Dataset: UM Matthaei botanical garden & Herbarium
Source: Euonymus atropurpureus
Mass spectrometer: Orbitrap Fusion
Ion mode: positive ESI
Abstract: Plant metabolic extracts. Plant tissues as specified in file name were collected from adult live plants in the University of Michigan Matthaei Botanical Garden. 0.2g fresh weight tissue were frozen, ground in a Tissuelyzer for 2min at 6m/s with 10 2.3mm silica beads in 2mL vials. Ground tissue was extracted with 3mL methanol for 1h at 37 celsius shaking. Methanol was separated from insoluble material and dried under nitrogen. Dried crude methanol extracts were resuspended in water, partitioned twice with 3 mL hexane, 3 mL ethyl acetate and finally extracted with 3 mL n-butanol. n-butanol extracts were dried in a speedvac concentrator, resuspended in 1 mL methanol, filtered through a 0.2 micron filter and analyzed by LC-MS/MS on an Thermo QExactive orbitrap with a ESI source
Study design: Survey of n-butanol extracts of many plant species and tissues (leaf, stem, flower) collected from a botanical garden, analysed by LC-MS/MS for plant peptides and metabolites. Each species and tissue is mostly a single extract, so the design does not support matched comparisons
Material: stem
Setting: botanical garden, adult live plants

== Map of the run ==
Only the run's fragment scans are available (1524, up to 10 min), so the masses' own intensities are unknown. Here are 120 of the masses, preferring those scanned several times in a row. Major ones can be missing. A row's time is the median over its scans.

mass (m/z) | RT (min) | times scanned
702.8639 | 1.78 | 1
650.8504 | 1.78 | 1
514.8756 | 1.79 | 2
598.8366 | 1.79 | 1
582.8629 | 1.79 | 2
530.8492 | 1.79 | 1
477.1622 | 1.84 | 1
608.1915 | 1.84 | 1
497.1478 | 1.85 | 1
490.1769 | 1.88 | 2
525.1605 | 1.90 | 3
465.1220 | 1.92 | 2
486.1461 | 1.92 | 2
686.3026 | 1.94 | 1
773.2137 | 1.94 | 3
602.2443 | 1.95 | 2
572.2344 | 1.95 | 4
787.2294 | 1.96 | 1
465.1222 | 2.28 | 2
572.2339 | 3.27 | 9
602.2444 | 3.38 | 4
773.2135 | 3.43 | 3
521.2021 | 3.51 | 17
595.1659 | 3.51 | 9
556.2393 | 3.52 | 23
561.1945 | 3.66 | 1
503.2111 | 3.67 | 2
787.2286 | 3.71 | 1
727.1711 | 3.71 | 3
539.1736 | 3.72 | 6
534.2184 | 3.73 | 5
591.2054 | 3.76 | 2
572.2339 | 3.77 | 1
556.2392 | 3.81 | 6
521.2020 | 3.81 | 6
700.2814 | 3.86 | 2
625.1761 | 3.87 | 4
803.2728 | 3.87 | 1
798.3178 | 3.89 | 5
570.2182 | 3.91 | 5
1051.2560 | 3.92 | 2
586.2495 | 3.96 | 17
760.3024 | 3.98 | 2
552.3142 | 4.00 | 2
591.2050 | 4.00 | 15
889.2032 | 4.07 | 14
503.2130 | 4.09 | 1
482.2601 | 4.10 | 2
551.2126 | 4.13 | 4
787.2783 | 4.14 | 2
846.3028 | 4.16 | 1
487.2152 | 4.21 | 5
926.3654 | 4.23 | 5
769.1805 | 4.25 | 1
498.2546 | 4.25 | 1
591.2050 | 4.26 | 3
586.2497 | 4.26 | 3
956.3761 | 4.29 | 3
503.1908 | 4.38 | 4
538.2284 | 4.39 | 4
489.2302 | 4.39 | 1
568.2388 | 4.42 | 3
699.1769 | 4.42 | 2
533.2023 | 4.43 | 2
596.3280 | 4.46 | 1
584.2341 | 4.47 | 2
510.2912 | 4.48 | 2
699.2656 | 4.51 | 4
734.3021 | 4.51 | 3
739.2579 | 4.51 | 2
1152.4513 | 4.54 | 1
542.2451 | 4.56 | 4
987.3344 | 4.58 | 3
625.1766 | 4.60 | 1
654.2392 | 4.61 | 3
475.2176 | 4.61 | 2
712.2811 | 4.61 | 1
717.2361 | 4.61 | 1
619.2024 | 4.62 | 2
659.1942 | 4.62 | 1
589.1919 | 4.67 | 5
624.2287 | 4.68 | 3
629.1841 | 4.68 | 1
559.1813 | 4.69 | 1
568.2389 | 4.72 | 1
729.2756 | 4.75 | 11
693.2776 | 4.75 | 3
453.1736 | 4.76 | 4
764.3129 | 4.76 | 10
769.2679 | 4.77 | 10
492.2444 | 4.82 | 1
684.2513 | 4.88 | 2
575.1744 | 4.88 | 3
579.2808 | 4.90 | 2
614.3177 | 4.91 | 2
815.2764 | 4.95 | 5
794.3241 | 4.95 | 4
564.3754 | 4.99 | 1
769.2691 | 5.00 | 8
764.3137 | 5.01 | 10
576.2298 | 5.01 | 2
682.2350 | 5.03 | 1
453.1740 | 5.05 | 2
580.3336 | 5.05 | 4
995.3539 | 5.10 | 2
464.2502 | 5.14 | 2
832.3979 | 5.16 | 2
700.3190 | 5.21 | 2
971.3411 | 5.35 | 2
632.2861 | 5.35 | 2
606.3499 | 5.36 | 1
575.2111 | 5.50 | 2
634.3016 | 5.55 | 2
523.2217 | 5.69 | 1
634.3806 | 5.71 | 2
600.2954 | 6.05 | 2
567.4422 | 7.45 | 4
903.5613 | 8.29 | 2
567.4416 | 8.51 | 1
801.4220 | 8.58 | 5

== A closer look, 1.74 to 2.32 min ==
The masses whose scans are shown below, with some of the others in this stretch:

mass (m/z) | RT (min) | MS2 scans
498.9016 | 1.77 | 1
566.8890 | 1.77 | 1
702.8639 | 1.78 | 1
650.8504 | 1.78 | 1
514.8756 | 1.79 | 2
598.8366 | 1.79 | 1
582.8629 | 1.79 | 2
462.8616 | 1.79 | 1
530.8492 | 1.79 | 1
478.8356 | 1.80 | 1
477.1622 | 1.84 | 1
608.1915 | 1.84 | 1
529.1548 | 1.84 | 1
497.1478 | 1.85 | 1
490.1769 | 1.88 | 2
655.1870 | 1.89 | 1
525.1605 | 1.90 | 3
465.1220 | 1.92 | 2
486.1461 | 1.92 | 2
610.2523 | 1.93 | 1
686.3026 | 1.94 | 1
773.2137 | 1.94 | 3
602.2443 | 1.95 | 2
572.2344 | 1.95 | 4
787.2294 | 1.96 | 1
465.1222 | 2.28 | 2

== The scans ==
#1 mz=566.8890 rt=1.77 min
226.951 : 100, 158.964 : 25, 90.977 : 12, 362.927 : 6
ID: Reads as salt cluster ion.

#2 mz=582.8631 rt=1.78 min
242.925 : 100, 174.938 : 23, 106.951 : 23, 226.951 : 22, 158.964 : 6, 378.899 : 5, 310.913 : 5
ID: Reads as inorganic or metal-containing ion.

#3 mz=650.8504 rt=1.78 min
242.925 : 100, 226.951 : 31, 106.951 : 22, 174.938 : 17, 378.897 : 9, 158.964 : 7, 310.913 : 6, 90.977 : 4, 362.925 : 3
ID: Reads as inorganic or metal-containing ion.

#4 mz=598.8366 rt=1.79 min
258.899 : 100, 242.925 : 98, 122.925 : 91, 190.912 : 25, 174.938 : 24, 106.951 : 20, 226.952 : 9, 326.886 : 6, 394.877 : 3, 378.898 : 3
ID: Reads as inorganic or metal-containing ion.

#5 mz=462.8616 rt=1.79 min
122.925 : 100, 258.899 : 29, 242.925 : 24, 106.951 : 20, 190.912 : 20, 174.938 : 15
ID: Reads as inorganic or metal-containing ion.

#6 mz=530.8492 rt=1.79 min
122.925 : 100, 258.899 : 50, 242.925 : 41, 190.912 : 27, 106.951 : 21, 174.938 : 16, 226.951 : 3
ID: Reads as inorganic or metal-containing ion.

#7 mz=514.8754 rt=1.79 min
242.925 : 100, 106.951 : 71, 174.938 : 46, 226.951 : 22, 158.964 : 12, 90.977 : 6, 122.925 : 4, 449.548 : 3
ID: Reads as inorganic or metal-containing ion.

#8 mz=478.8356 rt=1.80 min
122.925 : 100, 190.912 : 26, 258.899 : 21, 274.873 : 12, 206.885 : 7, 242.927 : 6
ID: Reads as inorganic or metal-containing ion.

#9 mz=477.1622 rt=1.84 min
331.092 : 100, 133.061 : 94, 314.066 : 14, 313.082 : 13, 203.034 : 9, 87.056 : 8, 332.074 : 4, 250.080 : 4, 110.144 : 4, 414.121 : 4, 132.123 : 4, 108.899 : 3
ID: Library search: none. Formula candidates: C19H30N2O10P+, score 0.17; C21H25N4O9+, score 0.14. By mass alone: 87.056 C3H7N2O+.

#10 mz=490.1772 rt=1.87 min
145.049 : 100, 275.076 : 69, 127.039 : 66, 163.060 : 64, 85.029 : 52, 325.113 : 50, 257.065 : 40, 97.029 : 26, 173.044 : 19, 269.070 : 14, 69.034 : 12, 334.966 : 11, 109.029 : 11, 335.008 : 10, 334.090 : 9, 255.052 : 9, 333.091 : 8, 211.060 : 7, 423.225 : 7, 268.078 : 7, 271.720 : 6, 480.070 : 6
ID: Likely formula C17H28O15 ([M+NH4]+, ion C17H32NO15+).
Peak assignments: 69.034 C4H5O+; 85.029 C4H5O2+; 97.029 C5H5O2+; 109.029 C6H5O2+; 127.039 C6H7O3+; 145.049 C6H9O4+; 163.060 C6H11O5+; 173.044 C7H9O5+; 211.060 C10H11O5+; 257.065 C11H13O7+; 325.113 C12H21O10+

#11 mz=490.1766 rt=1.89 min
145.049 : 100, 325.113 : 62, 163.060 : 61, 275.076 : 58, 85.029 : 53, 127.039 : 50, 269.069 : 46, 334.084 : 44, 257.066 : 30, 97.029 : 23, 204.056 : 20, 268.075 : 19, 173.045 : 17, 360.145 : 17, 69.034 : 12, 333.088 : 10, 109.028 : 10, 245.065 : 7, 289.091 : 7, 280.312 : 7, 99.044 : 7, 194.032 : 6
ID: The ion is C17H32NO15+.
Peak assignments: 69.034 C4H5O+; 85.029 C4H5O2+; 97.029 C5H5O2+; 99.044 C5H7O2+; 109.028 C6H5O2+; 127.039 C6H7O3+; 145.049 C6H9O4+; 163.060 C6H11O5+; 173.045 C7H9O5+; 204.056 C15H8O+•; 245.065 C10H13O7+; 257.066 C11H13O7+; 269.069 C15H11NO4+•; 325.113 C12H21O10+

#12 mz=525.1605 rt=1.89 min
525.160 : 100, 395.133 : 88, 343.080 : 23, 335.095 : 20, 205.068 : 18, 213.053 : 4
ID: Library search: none. Formula candidates: C22H30NaO13+, score 0.23.

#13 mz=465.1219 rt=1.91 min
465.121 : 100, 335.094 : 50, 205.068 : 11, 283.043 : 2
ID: Likely formula C16H26O14 ([M+Na]+, ion C16H26NaO14+). Another ion of the same compound would help confirm this.
Peak assignments: 205.068 C6H14NaO6+; 283.043 C10H12NaO8+; 335.094 C11H20NaO10+; 465.121 C16H26NaO14+ precursor

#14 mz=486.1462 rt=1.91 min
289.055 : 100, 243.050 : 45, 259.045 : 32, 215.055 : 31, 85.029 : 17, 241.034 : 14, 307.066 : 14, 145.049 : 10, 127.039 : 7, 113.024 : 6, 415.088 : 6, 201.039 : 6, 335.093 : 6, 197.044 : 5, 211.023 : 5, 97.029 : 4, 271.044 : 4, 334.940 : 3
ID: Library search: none. Formula candidates: C17H28NO15+, score 0.87. Assuming C17H28NO15+: fragments: 415.088 C17H19O12+, 307.066 C11H15O10+, 289.055 C11H13O9+, 259.045 C10H11O8+, 243.050 C10H11O7+, 241.034 C10H9O7+, 215.055 C9H11O6+, 211.023 C9H7O6+, 201.039 C8H9O6+, 197.044 C9H9O5+, 145.049 C6H9O4+, 127.039 C6H7O3+, 113.024 C5H5O3+, 97.029 C5H5O2+, 85.029 C4H5O2+.

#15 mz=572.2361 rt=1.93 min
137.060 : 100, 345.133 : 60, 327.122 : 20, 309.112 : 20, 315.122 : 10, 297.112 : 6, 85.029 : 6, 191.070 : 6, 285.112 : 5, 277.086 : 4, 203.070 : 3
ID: Likely formula C26H34O13 ([M+NH4]+, ion C26H38NO13+).
Candidates for C26H34O13 [M+NH4]+, with the chance of each: 0.06 COc1cc(C2OCC(O)(Cc3ccc(OC4OC(CO)C(O)C(O)C4O)c(OC)c3)C2(O)CO)ccc1O; 0.04 COc1cc(CC2(O)COC(c3ccc(OC4OC(CO)C(O)C(O)C4O)c(OC)c3)C2(O)CO)ccc1O; 0.90 not listed
Peak assignments: 85.029 C4H5O2+; 137.060 C8H9O2+; 191.070 C11H11O3+; 285.112 C17H17O4+; 297.112 C18H17O4+; 309.112 C19H17O4+; 315.122 C18H19O5+; 345.133 C19H21O6+

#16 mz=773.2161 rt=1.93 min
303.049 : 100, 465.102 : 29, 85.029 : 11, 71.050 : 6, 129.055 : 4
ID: Likely formula C33H40O21 ([M+H]+, ion C33H41O21+). Class: Flavonoids.
Candidates for C33H40O21 [M+H]+, with the chance of each: 0.08 CC1OC(OC2C(Oc3c(-c4ccc(O)c(O)c4)oc4cc(OC5OC(CO)C(O)C(O)C5O)cc(O)c4c3=O)OC(CO)C(O)C2O)C(O)C(O)C1O; 0.04 CC1OC(OCC2OC(Oc3c(-c4ccc(O)cc4)oc4cc(O)c(OC5OC(CO)C(O)C(O)C5O)c(O)c4c3=O)C(O)C(O)C2O)C(O)C(O)C1O; 0.03 CC1OC(OCC2OC(Oc3cc(O)c4c(=O)c(OC5OC(CO)C(O)C(O)C5O)c(-c5ccc(O)c(O)c5)oc4c3)C(O)C(O)C2O)C(O)C(O)C1O; 0.85 not listed
Peak assignments: 71.050 C4H7O+; 85.029 C4H5O2+; 129.055 C6H9O3+; 303.049 C15H11O7+; 465.102 C21H21O12+

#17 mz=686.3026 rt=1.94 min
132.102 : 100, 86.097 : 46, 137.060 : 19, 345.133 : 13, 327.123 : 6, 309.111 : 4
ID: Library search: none. Formula candidates: C32H48NO15+, score 0.81. Assuming C32H48NO15+: fragments: 345.133 C19H21O6+, 327.123 C19H19O5+, 309.111 C19H17O4+, 137.060 C8H9O2+.

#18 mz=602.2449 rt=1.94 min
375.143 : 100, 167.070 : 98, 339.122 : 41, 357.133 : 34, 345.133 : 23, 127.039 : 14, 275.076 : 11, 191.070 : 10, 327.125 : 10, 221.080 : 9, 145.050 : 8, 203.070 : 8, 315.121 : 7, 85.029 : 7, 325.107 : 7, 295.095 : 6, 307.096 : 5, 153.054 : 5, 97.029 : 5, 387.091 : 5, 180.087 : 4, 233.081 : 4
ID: Likely formula C27H36O14 ([M+NH4]+, ion C27H40NO14+).
Peak assignments: 85.029 C4H5O2+; 97.029 C5H5O2+; 127.039 C6H7O3+; 145.050 C6H9O4+; 153.054 C8H9O3+; 167.070 C9H11O3+; 180.087 C6H14NO5+; 191.070 C11H11O3+; 203.070 C12H11O3+; 221.080 C12H13O4+; 233.081 C13H13O4+; 275.076 C11H15O8+; 307.096 C19H15O4+; 315.121 C18H19O5+; 325.107 C19H17O5+; 345.133 C19H21O6+; 375.143 C20H23O7+; 387.091 C16H19O11+

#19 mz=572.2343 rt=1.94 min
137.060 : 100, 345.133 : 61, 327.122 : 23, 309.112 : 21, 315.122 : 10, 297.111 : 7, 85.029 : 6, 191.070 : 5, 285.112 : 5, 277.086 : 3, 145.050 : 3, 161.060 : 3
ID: Likely formula C26H34O13 ([M+NH4]+, ion C26H38NO13+).
Candidates for C26H34O13 [M+NH4]+, with the chance of each: 0.06 COc1cc(C2OCC(O)(Cc3ccc(OC4OC(CO)C(O)C(O)C4O)c(OC)c3)C2(O)CO)ccc1O; 0.04 COc1cc(CC2(O)COC(c3ccc(OC4OC(CO)C(O)C(O)C4O)c(OC)c3)C2(O)CO)ccc1O; 0.90 not listed
Peak assignments: 85.029 C4H5O2+; 137.060 C8H9O2+; 191.070 C11H11O3+; 285.112 C17H17O4+; 297.111 C18H17O4+; 309.112 C19H17O4+; 315.122 C18H19O5+; 345.133 C19H21O6+

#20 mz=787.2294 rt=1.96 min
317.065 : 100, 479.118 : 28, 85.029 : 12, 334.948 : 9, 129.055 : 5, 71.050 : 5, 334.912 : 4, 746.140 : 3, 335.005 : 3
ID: Likely formula C34H42O21 ([M+H]+, ion C34H43O21+). Class: Flavonoids.
Candidates for C34H42O21 [M+H]+, with the chance of each: 0.12 COc1cc(-c2oc3cc(OC4OC(CO)C(O)C(O)C4O)cc(O)c3c(=O)c2OC2OC(COC3OC(C)C(O)C(O)C3O)C(O)C(O)C2O)ccc1O; 0.06 COc1cc(-c2oc3cc(OC4OC(CO)C(O)C(O)C4O)cc(O)c3c(=O)c2OC2OC(CO)C(O)C(O)C2OC2OC(C)C(O)C(O)C2O)ccc1O; 0.05 COc1cc(-c2oc3cc(OC4OC(COC5OC(C)C(O)C(O)C5O)C(O)C(O)C4O)cc(O)c3c(=O)c2OC2OC(CO)C(O)C(O)C2O)ccc1O; 0.05 COc1ccc(-c2oc3cc(OC4OC(CO)C(O)C(O)C4O)cc(O)c3c(=O)c2OC2OC(COC3OC(C)C(O)C(O)C3O)C(O)C(O)C2O)cc1O; 0.72 not listed
Peak assignments: 71.050 C4H7O+; 85.029 C4H5O2+; 129.055 C6H9O3+; 317.065 C16H13O7+; 479.118 C22H23O12+

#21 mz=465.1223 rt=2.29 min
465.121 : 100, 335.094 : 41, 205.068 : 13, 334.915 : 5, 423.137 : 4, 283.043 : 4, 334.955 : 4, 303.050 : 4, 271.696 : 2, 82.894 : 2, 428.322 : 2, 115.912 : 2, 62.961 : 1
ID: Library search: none. Formula candidates: C22H25O9S+, score 0.18; C23H21N4O5S+, score 0.08.

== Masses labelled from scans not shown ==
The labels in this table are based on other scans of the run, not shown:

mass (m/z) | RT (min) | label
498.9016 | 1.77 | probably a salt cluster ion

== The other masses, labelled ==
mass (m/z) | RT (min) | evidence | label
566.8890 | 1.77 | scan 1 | probably a salt cluster ion
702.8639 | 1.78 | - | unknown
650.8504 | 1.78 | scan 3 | probably an inorganic or metal-containing ion
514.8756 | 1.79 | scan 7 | probably an inorganic or metal-containing ion
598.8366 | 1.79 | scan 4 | probably an inorganic or metal-containing ion
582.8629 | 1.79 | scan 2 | probably an inorganic or metal-containing ion
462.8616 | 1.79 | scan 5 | probably an inorganic or metal-containing ion
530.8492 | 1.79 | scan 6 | probably an inorganic or metal-containing ion
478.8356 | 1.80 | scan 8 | probably an inorganic or metal-containing ion
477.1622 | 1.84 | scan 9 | unknown
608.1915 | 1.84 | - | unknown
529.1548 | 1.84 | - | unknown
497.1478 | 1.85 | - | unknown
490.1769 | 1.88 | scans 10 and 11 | probably C17H28O15 [M+NH4]+
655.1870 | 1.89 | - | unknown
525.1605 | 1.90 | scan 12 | unknown
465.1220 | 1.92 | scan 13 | probably C16H26O14 [M+Na]+
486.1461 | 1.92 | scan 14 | unknown
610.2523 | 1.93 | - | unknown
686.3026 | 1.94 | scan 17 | unknown
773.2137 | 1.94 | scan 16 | probably C33H40O21 [M+H]+
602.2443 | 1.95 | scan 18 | probably C27H36O14 [M+NH4]+
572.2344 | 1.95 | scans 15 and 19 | probably C26H34O13 [M+NH4]+
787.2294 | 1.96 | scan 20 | probably C34H42O21 [M+H]+
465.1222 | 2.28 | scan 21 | unknown